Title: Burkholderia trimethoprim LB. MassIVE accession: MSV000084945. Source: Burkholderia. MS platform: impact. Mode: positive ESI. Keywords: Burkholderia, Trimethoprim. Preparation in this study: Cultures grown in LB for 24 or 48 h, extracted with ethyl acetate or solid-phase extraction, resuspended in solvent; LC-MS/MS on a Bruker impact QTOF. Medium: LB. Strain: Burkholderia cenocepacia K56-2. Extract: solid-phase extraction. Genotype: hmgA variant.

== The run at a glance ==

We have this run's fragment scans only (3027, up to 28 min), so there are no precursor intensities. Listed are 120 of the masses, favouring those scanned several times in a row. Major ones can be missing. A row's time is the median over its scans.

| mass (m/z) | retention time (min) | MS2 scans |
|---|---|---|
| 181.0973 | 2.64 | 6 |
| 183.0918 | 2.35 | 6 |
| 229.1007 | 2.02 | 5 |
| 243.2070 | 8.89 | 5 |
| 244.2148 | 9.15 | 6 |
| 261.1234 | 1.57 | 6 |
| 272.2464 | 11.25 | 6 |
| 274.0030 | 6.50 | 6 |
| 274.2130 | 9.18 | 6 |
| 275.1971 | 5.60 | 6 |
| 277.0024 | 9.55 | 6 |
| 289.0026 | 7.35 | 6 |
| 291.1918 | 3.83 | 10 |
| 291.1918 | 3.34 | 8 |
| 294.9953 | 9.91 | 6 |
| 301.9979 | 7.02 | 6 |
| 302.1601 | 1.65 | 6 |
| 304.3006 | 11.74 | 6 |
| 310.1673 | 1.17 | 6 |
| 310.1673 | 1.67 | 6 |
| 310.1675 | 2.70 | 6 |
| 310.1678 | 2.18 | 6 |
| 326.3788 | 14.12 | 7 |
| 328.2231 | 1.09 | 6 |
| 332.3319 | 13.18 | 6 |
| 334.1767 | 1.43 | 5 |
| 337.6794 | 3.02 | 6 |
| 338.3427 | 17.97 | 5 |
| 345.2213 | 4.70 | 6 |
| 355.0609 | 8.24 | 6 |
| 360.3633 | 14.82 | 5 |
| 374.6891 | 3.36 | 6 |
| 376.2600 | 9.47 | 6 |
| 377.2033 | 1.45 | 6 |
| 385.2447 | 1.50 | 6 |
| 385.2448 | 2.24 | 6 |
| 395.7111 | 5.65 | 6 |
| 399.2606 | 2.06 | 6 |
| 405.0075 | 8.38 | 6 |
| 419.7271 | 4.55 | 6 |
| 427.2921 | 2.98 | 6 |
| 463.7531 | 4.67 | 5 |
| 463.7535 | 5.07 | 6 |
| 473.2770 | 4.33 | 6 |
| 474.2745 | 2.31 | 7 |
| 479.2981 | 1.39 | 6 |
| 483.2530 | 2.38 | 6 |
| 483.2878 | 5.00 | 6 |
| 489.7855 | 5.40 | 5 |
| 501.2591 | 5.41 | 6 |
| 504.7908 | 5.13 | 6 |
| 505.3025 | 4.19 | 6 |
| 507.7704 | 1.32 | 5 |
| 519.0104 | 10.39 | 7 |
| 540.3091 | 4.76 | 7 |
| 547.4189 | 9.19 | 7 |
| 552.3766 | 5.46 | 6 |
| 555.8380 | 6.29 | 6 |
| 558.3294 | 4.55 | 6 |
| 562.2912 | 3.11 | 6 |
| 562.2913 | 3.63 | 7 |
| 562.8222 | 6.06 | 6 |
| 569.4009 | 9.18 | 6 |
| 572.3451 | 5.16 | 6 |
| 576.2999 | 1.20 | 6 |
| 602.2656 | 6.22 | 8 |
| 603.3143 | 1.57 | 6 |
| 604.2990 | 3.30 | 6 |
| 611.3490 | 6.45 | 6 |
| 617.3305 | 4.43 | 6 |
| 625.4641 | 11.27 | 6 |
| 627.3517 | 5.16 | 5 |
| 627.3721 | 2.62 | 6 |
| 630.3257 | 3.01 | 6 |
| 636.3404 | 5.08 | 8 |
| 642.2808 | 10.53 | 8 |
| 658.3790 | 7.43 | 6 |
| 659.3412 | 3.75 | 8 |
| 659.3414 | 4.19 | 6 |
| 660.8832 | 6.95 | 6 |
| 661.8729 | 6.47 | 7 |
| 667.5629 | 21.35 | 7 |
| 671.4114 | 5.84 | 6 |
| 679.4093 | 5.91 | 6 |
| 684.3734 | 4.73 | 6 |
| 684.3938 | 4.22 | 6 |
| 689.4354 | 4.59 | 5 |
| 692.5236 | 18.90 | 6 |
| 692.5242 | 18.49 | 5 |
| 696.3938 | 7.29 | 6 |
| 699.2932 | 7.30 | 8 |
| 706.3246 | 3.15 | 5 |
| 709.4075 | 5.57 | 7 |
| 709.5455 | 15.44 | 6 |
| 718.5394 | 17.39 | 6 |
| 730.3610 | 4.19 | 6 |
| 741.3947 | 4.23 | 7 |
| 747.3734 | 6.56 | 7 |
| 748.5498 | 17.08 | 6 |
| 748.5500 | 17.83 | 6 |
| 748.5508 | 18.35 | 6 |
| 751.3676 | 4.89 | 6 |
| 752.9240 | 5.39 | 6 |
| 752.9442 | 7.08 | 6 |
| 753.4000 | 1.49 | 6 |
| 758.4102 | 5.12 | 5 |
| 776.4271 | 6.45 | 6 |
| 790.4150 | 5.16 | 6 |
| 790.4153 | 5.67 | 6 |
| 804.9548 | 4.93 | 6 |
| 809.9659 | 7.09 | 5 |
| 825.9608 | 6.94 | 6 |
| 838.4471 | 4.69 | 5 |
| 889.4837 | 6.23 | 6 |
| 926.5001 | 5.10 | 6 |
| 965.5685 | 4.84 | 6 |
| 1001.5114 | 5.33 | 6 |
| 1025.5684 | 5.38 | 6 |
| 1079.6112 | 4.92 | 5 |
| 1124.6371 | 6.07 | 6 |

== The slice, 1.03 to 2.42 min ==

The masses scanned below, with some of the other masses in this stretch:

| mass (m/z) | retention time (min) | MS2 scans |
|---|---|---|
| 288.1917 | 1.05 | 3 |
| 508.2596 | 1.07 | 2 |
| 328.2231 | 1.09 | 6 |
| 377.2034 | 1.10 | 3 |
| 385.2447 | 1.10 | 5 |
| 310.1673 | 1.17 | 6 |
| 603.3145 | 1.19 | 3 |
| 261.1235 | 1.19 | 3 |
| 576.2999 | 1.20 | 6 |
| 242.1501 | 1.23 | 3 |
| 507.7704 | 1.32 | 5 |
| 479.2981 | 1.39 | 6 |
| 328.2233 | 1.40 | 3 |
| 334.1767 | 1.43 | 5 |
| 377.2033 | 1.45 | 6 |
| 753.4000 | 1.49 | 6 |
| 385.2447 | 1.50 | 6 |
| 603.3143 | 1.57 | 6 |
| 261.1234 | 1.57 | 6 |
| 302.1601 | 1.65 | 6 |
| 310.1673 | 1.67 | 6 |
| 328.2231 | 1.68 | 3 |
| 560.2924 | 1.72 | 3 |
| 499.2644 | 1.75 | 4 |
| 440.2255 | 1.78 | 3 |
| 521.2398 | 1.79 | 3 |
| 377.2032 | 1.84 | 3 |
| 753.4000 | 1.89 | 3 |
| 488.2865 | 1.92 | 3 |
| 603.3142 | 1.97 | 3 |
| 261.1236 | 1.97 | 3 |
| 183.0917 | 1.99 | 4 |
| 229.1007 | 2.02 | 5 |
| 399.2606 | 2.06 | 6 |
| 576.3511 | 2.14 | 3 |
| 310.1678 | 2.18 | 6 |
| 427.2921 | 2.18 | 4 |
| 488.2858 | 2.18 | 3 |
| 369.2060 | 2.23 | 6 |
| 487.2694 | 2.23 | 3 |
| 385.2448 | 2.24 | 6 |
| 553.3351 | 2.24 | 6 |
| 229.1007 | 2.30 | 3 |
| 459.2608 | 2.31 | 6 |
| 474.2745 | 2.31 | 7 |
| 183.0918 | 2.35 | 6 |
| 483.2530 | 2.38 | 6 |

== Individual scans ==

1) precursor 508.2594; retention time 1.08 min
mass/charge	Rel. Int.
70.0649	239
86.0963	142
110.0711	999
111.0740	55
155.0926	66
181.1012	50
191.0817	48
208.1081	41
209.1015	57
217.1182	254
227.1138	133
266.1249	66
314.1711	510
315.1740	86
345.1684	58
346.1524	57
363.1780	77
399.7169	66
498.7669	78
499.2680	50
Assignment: By mass alone: 155.0926 C6H11N4O+, 110.0711 C5H8N3+, 86.0963 C5H12N+, 70.0649 C4H8N+. Often a marker: 110.0711 (histidine immonium), 70.0649 (proline immonium); isomers are possible. Candidate ion formulas, none certain: C24H38N5O5S+, score 0.34.

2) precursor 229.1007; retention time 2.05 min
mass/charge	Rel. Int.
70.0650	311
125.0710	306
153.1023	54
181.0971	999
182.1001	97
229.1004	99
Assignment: [M+H]+ of C10H16N2O2S; a weak lead is cyclo(methionylpropyl), CSCCC1NC(=O)C2CCCN2C1=O or something close to it. (p = 0.60).
Fragment ions:
- m/z 229.1004 C10H17N2O2S+ precursor
- m/z 181.0971 C9H13N2O2+
- m/z 153.1023 C8H13N2O+
- m/z 125.0710 C6H9N2O+
- m/z 70.0650 C4H8N+

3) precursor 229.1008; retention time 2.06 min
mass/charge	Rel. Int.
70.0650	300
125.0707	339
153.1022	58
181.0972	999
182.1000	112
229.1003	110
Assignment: The ion is C10H17N2O2S+. (p = 1.00).
Fragment ions:
- m/z 229.1003 C10H17N2O2S+ precursor
- m/z 181.0972 C9H13N2O2+
- m/z 153.1022 C8H13N2O+
- m/z 125.0707 C6H9N2O+
- m/z 70.0650 C4H8N+

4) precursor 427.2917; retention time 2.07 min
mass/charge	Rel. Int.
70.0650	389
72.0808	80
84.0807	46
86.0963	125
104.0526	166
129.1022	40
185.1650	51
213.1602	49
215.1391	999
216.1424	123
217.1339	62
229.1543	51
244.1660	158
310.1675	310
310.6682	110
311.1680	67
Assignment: Likely formula C21H38N4O5 ([M+H]+, ion C21H39N4O5+). (p = 0.93). Likely class: Polypeptides.
Ranked candidates for C21H38N4O5 [M+H]+:
- CC(C)CC(NC(=O)C(N)C(C)C)C(=O)N1CCCC1C(=O)NC(C(=O)O)C(C)C (0.04)
- CCC(C)C(NC(=O)C(N)C(C)C)C(=O)N1CCCC1C(=O)NC(C(=O)O)C(C)C (in silico) (0.03)
- CC(C)CC(N)C(=O)NC(C(=O)N1CCCC1C(=O)NC(C(=O)O)C(C)C)C(C)C (in silico) (0.03)
- CCC(C)C(N)C(=O)NC(C(=O)N1CCCC1C(=O)NC(C(=O)O)C(C)C)C(C)C (in silico) (0.03)
- none of these (0.87)
Fragment ions:
- m/z 244.1660 C11H22N3O3+
- m/z 229.1543 C11H21N2O3+
- m/z 217.1339 C13H17N2O+
- m/z 215.1391 C10H19N2O3+
- m/z 213.1602 C11H21N2O2+
- m/z 185.1650 C10H21N2O+
- m/z 129.1022 C6H13N2O+
- m/z 86.0963 C5H12N+
- m/z 84.0807 C5H10N+
- m/z 72.0808 C4H10N+
- m/z 70.0650 C4H8N+

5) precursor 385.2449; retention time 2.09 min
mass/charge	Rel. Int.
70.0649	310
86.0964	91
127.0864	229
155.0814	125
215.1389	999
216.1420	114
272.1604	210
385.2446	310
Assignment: Likely formula C18H32N4O5 ([M+H]+, ion C18H33N4O5+). (p = 0.97).
Ranked candidates for C18H32N4O5 [M+H]+:
- CCC(C)C(N)C(=O)NCC(=O)N1CCCC1C(=O)NC(C(=O)O)C(C)C (in silico) (0.11)
- CC(C)CC(N)C(=O)NCC(=O)N1CCCC1C(=O)NC(C(=O)O)C(C)C (in silico) (0.11)
- none of these (0.78)
Fragment ions:
- m/z 385.2446 C18H33N4O5+ precursor
- m/z 272.1604 C12H22N3O4+
- m/z 215.1389 C10H19N2O3+
- m/z 155.0814 C7H11N2O2+
- m/z 127.0864 C6H11N2O+
- m/z 86.0964 C5H12N+
- m/z 70.0649 C4H8N+

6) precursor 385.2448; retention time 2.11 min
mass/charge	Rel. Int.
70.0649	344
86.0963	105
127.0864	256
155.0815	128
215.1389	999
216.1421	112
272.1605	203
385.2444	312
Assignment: Likely formula C18H32N4O5 ([M+H]+, ion C18H33N4O5+). (p = 0.97).
Ranked candidates for C18H32N4O5 [M+H]+:
- CCC(C)C(N)C(=O)NCC(=O)N1CCCC1C(=O)NC(C(=O)O)C(C)C (in silico) (0.11)
- CC(C)CC(N)C(=O)NCC(=O)N1CCCC1C(=O)NC(C(=O)O)C(C)C (in silico) (0.11)
- none of these (0.78)
Fragment ions:
- m/z 385.2444 C18H33N4O5+ precursor
- m/z 272.1605 C12H22N3O4+
- m/z 215.1389 C10H19N2O3+
- m/z 155.0815 C7H11N2O2+
- m/z 127.0864 C6H11N2O+
- m/z 86.0963 C5H12N+
- m/z 70.0649 C4H8N+

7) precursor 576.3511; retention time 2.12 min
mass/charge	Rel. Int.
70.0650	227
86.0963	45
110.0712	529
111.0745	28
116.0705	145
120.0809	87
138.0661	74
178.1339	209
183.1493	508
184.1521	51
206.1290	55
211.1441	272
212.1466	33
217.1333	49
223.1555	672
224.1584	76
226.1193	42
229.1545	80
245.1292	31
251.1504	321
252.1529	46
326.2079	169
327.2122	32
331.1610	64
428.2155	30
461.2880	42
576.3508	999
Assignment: Likely formula C28H45N7O6 ([M+H]+, ion C28H46N7O6+). (p = 0.98). Likely class: Polypeptides.
Fragment ions:
- m/z 576.3508 C28H46N7O6+ precursor
- m/z 331.1610 C13H23N4O6+
- m/z 251.1504 C12H19N4O2+
- m/z 245.1292 C14H17N2O2+
- m/z 229.1545 C11H21N2O3+
- m/z 226.1193 C10H16N3O3+
- m/z 223.1555 C11H19N4O+
- m/z 217.1333 C13H17N2O+
- m/z 211.1441 C11H19N2O2+
- m/z 206.1290 C11H16N3O+
- m/z 178.1339 C10H16N3+
- m/z 138.0661 C6H8N3O+
- m/z 120.0809 C8H10N+
- m/z 116.0705 C5H10NO2+
- m/z 110.0712 C5H8N3+
- m/z 86.0963 C5H12N+
- m/z 70.0650 C4H8N+

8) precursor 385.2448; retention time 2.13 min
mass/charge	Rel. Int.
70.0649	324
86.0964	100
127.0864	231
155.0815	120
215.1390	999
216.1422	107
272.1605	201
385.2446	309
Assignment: Likely formula C18H32N4O5 ([M+H]+, ion C18H33N4O5+). (p = 0.97).
Ranked candidates for C18H32N4O5 [M+H]+:
- CCC(C)C(N)C(=O)NCC(=O)N1CCCC1C(=O)NC(C(=O)O)C(C)C (in silico) (0.11)
- CC(C)CC(N)C(=O)NCC(=O)N1CCCC1C(=O)NC(C(=O)O)C(C)C (in silico) (0.11)
- none of these (0.78)
Fragment ions:
- m/z 385.2446 C18H33N4O5+ precursor
- m/z 272.1605 C12H22N3O4+
- m/z 215.1390 C10H19N2O3+
- m/z 155.0815 C7H11N2O2+
- m/z 127.0864 C6H11N2O+
- m/z 86.0964 C5H12N+
- m/z 70.0649 C4H8N+

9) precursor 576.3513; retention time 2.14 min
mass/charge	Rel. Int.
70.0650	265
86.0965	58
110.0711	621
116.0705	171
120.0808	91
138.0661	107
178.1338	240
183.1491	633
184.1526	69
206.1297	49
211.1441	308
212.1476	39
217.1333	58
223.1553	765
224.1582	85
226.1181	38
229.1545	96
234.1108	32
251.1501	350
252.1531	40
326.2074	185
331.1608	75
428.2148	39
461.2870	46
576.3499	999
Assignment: Likely formula C28H45N7O6 ([M+H]+, ion C28H46N7O6+). (p = 0.98).
Fragment ions:
- m/z 576.3499 C28H46N7O6+ precursor
- m/z 461.2870 C23H37N6O4+
- m/z 331.1608 C13H23N4O6+
- m/z 251.1501 C12H19N4O2+
- m/z 229.1545 C11H21N2O3+
- m/z 226.1181 C10H16N3O3+
- m/z 223.1553 C11H19N4O+
- m/z 217.1333 C13H17N2O+
- m/z 211.1441 C11H19N2O2+
- m/z 178.1338 C10H16N3+
- m/z 138.0661 C6H8N3O+
- m/z 120.0808 C8H10N+
- m/z 116.0705 C5H10NO2+
- m/z 110.0711 C5H8N3+
- m/z 86.0965 C5H12N+
- m/z 70.0650 C4H8N+

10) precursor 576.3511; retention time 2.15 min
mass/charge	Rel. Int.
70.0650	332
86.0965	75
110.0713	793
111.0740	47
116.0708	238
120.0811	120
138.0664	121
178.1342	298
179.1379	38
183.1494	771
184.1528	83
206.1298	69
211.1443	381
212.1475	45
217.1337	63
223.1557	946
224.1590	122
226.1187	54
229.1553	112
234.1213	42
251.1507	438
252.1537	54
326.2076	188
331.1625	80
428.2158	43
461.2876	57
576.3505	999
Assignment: Likely formula C28H45N7O6 ([M+H]+, ion C28H46N7O6+). (p = 0.98). Likely class: Polypeptides.
Fragment ions:
- m/z 576.3505 C28H46N7O6+ precursor
- m/z 461.2876 C23H37N6O4+
- m/z 251.1507 C12H19N4O2+
- m/z 229.1553 C11H21N2O3+
- m/z 226.1187 C10H16N3O3+
- m/z 223.1557 C11H19N4O+
- m/z 217.1337 C13H17N2O+
- m/z 211.1443 C11H19N2O2+
- m/z 178.1342 C10H16N3+
- m/z 138.0664 C6H8N3O+
- m/z 120.0811 C8H10N+
- m/z 116.0708 C5H10NO2+
- m/z 110.0713 C5H8N3+
- m/z 86.0965 C5H12N+
- m/z 70.0650 C4H8N+

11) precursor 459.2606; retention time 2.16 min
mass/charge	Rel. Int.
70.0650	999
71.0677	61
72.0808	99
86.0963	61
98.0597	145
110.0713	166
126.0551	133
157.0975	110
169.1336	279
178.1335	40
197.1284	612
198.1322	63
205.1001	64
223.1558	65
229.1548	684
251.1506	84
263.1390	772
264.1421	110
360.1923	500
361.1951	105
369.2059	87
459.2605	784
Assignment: Likely formula C24H34N4O5 ([M+H]+, ion C24H35N4O5+). (p = 0.96).
Ranked candidates for C24H34N4O5 [M+H]+:
- CC(C)C(N)C(=O)N1CCCC1C(=O)N1CCCC1C(=O)NC(Cc1ccccc1)C(=O)O (in silico) (0.22)
- none of these (0.78)
Fragment ions:
- m/z 459.2605 C24H35N4O5+ precursor
- m/z 360.1923 C19H26N3O4+
- m/z 263.1390 C14H19N2O3+
- m/z 251.1506 C12H19N4O2+
- m/z 229.1548 C11H21N2O3+
- m/z 223.1558 C11H19N4O+
- m/z 205.1001 C16H13+
- m/z 197.1284 C10H17N2O2+
- m/z 178.1335 C10H16N3+
- m/z 169.1336 C9H17N2O+
- m/z 157.0975 C7H13N2O2+
- m/z 126.0551 C6H8NO2+
- m/z 110.0713 C5H8N3+
- m/z 98.0597 C5H8NO+
- m/z 86.0963 C5H12N+
- m/z 72.0808 C4H10N+
- m/z 70.0650 C4H8N+

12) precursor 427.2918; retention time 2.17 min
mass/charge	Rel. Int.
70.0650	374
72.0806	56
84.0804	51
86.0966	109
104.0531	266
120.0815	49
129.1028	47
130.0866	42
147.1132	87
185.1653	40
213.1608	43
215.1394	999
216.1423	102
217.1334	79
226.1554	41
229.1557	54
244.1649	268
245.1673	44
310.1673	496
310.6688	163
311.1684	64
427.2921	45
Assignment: Likely formula C21H38N4O5 ([M+H]+, ion C21H39N4O5+). (p = 0.93).
Ranked candidates for C21H38N4O5 [M+H]+:
- CC(C)CC(NC(=O)C(N)C(C)C)C(=O)N1CCCC1C(=O)NC(C(=O)O)C(C)C (0.04)
- CCC(C)C(NC(=O)C(N)C(C)C)C(=O)N1CCCC1C(=O)NC(C(=O)O)C(C)C (in silico) (0.03)
- CC(C)CC(N)C(=O)NC(C(=O)N1CCCC1C(=O)NC(C(=O)O)C(C)C)C(C)C (in silico) (0.03)
- CCC(C)C(N)C(=O)NC(C(=O)N1CCCC1C(=O)NC(C(=O)O)C(C)C)C(C)C (in silico) (0.03)
- none of these (0.87)
Fragment ions:
- m/z 427.2921 C21H39N4O5+ precursor
- m/z 244.1649 C11H22N3O3+
- m/z 226.1554 C11H20N3O2+
- m/z 217.1334 C13H17N2O+
- m/z 215.1394 C10H19N2O3+
- m/z 185.1653 C10H21N2O+
- m/z 147.1132 C6H15N2O2+
- m/z 130.0866 C6H12NO2+
- m/z 129.1028 C6H13N2O+
- m/z 120.0815 C8H10N+
- m/z 86.0966 C5H12N+
- m/z 84.0804 C5H10N+
- m/z 72.0806 C4H10N+
- m/z 70.0650 C4H8N+

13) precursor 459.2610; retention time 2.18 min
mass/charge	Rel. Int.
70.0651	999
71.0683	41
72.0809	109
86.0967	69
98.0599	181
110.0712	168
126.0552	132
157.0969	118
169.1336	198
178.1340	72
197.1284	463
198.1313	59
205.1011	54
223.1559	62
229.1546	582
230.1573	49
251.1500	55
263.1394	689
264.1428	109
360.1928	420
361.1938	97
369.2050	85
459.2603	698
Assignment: Likely formula C24H34N4O5 ([M+H]+, ion C24H35N4O5+). (p = 0.96). Likely class: Polypeptides.
Ranked candidates for C24H34N4O5 [M+H]+:
- CC(C)C(N)C(=O)N1CCCC1C(=O)N1CCCC1C(=O)NC(Cc1ccccc1)C(=O)O (in silico) (0.22)
- none of these (0.78)
Fragment ions:
- m/z 459.2603 C24H35N4O5+ precursor
- m/z 360.1928 C21H28O5+•
- m/z 263.1394 C14H19N2O3+
- m/z 251.1500 C12H19N4O2+
- m/z 229.1546 C11H21N2O3+
- m/z 223.1559 C11H19N4O+
- m/z 205.1011 C16H13+
- m/z 197.1284 C10H17N2O2+
- m/z 178.1340 C10H16N3+
- m/z 169.1336 C9H17N2O+
- m/z 157.0969 C7H13N2O2+
- m/z 126.0552 C6H8NO2+
- m/z 110.0712 C5H8N3+
- m/z 98.0599 C5H8NO+
- m/z 86.0967 C5H12N+
- m/z 72.0809 C4H10N+
- m/z 70.0651 C4H8N+

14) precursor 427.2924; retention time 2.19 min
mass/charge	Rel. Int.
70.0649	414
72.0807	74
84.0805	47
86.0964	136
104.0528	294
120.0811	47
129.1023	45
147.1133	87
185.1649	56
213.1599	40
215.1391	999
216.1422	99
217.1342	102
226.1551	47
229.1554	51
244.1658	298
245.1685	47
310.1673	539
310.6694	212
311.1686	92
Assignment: Likely formula C21H38N4O5 ([M+H]+, ion C21H39N4O5+). (p = 0.93). Likely class: Polypeptides.
Ranked candidates for C21H38N4O5 [M+H]+:
- CC(C)CC(NC(=O)C(N)C(C)C)C(=O)N1CCCC1C(=O)NC(C(=O)O)C(C)C (0.04)
- CCC(C)C(NC(=O)C(N)C(C)C)C(=O)N1CCCC1C(=O)NC(C(=O)O)C(C)C (in silico) (0.03)
- CC(C)CC(N)C(=O)NC(C(=O)N1CCCC1C(=O)NC(C(=O)O)C(C)C)C(C)C (in silico) (0.03)
- CCC(C)C(N)C(=O)NC(C(=O)N1CCCC1C(=O)NC(C(=O)O)C(C)C)C(C)C (in silico) (0.03)
- none of these (0.87)
Fragment ions:
- m/z 244.1658 C11H22N3O3+
- m/z 229.1554 C11H21N2O3+
- m/z 226.1551 C11H20N3O2+
- m/z 217.1342 C13H17N2O+
- m/z 215.1391 C10H19N2O3+
- m/z 213.1599 C11H21N2O2+
- m/z 185.1649 C10H21N2O+
- m/z 147.1133 C6H15N2O2+
- m/z 129.1023 C6H13N2O+
- m/z 120.0811 C8H10N+
- m/z 86.0964 C5H12N+
- m/z 84.0805 C5H10N+
- m/z 72.0807 C4H10N+
- m/z 70.0649 C4H8N+

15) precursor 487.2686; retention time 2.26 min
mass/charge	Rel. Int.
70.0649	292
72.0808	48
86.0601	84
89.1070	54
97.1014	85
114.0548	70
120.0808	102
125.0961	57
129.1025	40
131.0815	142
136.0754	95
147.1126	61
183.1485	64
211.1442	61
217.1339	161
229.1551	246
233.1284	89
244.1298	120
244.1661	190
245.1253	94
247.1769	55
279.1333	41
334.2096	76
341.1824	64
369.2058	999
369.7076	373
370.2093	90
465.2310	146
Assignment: By mass alone: 147.1126 C6H15N2O2+, 136.0754 C8H10NO+, 131.0815 C5H11N2O2+, 125.0961 C8H13O+, 120.0808 C8H10N+, 114.0548 C5H8NO2+, 97.1014 C7H13+, 89.1070 C4H13N2+, 86.0601 C4H8NO+, 70.0649 C4H8N+. Often a marker: 70.0649 (proline immonium); isomers are possible.

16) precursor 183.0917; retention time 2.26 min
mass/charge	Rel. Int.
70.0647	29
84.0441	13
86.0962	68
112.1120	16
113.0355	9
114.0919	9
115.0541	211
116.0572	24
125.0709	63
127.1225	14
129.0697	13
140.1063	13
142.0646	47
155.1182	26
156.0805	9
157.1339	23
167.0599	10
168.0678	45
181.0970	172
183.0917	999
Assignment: C12H10N2, seen as [M+H]+; assigned to Harman, Cc1nccc2c1[nH]c1ccccc12.

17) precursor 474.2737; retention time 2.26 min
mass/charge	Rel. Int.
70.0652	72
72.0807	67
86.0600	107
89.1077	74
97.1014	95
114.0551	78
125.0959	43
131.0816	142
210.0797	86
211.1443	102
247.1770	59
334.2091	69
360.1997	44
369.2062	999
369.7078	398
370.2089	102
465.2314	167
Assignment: By mass alone: 131.0816 C5H11N2O2+, 114.0551 C5H8NO2+, 97.1014 C7H13+, 89.1077 C4H13N2+, 86.0600 C4H8NO+, 72.0807 C4H10N+, 70.0652 C4H8N+.

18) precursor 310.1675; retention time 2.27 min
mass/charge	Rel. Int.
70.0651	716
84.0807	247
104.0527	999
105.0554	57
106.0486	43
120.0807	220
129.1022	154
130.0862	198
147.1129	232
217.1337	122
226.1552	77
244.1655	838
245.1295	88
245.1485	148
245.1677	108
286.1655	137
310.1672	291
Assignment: By mass alone: 130.0862 C6H12NO2+, 129.1022 C6H13N2O+, 120.0807 C8H10N+, 84.0807 C5H10N+, 70.0651 C4H8N+. Often a marker: 120.0807 (phenylalanine immonium), 84.0807 (lysine or pipecolate immonium), 70.0651 (proline immonium); isomers are possible.

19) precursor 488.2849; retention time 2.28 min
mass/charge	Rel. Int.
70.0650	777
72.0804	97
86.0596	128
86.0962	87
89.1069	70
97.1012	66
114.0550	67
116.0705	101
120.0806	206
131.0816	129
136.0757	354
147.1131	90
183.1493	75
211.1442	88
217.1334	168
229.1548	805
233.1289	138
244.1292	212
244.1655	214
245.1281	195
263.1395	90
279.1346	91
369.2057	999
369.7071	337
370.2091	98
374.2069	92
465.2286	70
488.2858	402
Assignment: By mass alone: 147.1131 C6H15N2O2+, 136.0757 C8H10NO+, 131.0816 C5H11N2O2+, 120.0806 C8H10N+, 116.0705 C5H10NO2+, 114.0550 C5H8NO2+, 97.1012 C7H13+, 89.1069 C4H13N2+, 86.0962 C5H12N+, 86.0596 C4H8NO+, 72.0804 C4H10N+, 70.0650 C4H8N+. Often a marker: 136.0757 (tyrosine immonium), 120.0806 (phenylalanine immonium), 70.0650 (proline immonium); isomers are possible.

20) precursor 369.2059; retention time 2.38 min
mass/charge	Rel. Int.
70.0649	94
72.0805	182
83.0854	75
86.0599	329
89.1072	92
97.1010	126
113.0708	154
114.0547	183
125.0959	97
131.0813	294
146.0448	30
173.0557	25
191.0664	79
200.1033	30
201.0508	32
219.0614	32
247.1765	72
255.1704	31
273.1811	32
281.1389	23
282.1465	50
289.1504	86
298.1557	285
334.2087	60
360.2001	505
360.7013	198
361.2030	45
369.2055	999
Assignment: By mass alone: 146.0448 C5H8NO4+, 131.0813 C5H11N2O2+, 125.0959 C8H13O+, 114.0547 C5H8NO2+, 113.0708 C5H9N2O+, 97.1010 C7H13+, 89.1072 C4H13N2+, 86.0599 C4H8NO+, 83.0854 C6H11+, 72.0805 C4H10N+, 70.0649 C4H8N+. Often a marker: 70.0649 (proline immonium); isomers are possible.

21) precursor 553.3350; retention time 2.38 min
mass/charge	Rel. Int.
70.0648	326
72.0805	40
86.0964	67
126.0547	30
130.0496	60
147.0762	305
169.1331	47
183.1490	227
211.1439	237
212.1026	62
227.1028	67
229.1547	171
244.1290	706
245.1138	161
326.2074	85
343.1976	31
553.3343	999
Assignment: [M+H]+ of C26H44N6O7; a weak lead is CC(C)CC(N)C(=O)N1CCCC1C(=O)NC(C(=O)N1CCCC1C(=O)NC(CCC(N)=O)C(=O)O)C(C)C or something close to it. (p = 0.52).
Fragment ions:
- m/z 553.3343 C26H45N6O7+ precursor
- m/z 343.1976 C15H27N4O5+
- m/z 326.2074 C16H28N3O4+
- m/z 244.1290 C10H18N3O4+
- m/z 229.1547 C11H21N2O3+
- m/z 227.1028 C10H15N2O4+
- m/z 212.1026 C9H14N3O3+
- m/z 211.1439 C11H19N2O2+
- m/z 169.1331 C9H17N2O+
- m/z 147.0762 C5H11N2O3+
- m/z 130.0496 C5H8NO3+
- m/z 126.0547 C6H8NO2+
- m/z 86.0964 C5H12N+
- m/z 72.0805 C4H10N+
- m/z 70.0648 C4H8N+

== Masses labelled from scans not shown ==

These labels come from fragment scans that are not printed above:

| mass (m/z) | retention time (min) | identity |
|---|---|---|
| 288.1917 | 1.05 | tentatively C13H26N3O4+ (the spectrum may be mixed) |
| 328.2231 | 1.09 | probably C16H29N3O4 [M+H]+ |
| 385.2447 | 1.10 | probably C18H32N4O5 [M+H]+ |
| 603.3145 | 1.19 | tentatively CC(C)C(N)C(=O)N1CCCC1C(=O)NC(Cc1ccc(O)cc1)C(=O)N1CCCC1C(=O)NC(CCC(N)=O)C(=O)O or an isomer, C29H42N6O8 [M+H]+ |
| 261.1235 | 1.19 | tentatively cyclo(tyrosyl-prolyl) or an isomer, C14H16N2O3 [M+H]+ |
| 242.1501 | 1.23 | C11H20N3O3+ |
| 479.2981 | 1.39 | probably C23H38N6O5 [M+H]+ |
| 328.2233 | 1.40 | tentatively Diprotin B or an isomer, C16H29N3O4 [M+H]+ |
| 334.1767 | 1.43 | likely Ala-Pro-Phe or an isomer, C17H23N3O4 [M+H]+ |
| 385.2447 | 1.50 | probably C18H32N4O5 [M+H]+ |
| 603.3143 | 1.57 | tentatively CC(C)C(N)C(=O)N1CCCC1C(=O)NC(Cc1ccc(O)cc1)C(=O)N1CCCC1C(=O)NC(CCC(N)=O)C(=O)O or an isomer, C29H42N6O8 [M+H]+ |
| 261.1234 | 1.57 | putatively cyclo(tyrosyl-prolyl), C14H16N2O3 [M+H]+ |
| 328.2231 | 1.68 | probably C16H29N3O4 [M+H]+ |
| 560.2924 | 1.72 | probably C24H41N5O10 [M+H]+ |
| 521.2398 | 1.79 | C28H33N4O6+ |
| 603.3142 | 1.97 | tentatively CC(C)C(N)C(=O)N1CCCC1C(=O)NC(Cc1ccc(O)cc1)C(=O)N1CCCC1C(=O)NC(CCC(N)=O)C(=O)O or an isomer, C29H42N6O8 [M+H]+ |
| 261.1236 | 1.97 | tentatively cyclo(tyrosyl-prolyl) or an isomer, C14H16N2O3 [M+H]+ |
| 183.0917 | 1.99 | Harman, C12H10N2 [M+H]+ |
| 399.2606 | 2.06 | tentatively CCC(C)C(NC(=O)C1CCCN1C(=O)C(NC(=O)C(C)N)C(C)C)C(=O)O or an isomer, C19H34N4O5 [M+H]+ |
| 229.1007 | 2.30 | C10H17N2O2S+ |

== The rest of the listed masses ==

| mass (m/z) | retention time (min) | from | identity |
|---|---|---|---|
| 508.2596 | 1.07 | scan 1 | unknown |
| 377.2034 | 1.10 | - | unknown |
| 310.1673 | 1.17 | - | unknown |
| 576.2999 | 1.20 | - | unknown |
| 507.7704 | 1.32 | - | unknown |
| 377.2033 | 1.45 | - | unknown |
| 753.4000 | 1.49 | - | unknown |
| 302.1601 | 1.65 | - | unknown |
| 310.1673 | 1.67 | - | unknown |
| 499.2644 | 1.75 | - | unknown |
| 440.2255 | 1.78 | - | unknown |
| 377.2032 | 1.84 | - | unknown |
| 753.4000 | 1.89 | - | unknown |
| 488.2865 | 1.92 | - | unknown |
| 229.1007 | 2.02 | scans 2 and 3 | tentatively cyclo(methionylpropyl) or an isomer, C10H16N2O2S [M+H]+ |
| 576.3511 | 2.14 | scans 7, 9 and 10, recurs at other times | probably C28H45N7O6 [M+H]+ (perhaps background, or a peak's tail) |
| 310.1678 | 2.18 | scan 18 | unknown |
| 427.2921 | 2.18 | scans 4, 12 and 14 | probably C21H38N4O5 [M+H]+ |
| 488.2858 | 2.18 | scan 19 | unknown |
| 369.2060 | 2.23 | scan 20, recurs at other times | unknown (perhaps background, or a peak's tail) |
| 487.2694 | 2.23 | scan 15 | unknown |
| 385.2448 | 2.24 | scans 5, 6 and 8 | probably C18H32N4O5 [M+H]+ |
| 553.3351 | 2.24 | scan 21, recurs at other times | tentatively CC(C)CC(N)C(=O)N1CCCC1C(=O)NC(C(=O)N1CCCC1C(=O)NC(CCC(N)=O)C(=O)O)C(C)C or an isomer, C26H44N6O7 [M+H]+ (perhaps background, or a peak's tail) |
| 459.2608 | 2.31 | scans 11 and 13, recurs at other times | probably C24H34N4O5 [M+H]+ (perhaps background, or a peak's tail) |
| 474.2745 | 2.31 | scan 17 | unknown |
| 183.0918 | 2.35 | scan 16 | likely Harman, C12H10N2 [M+H]+ |
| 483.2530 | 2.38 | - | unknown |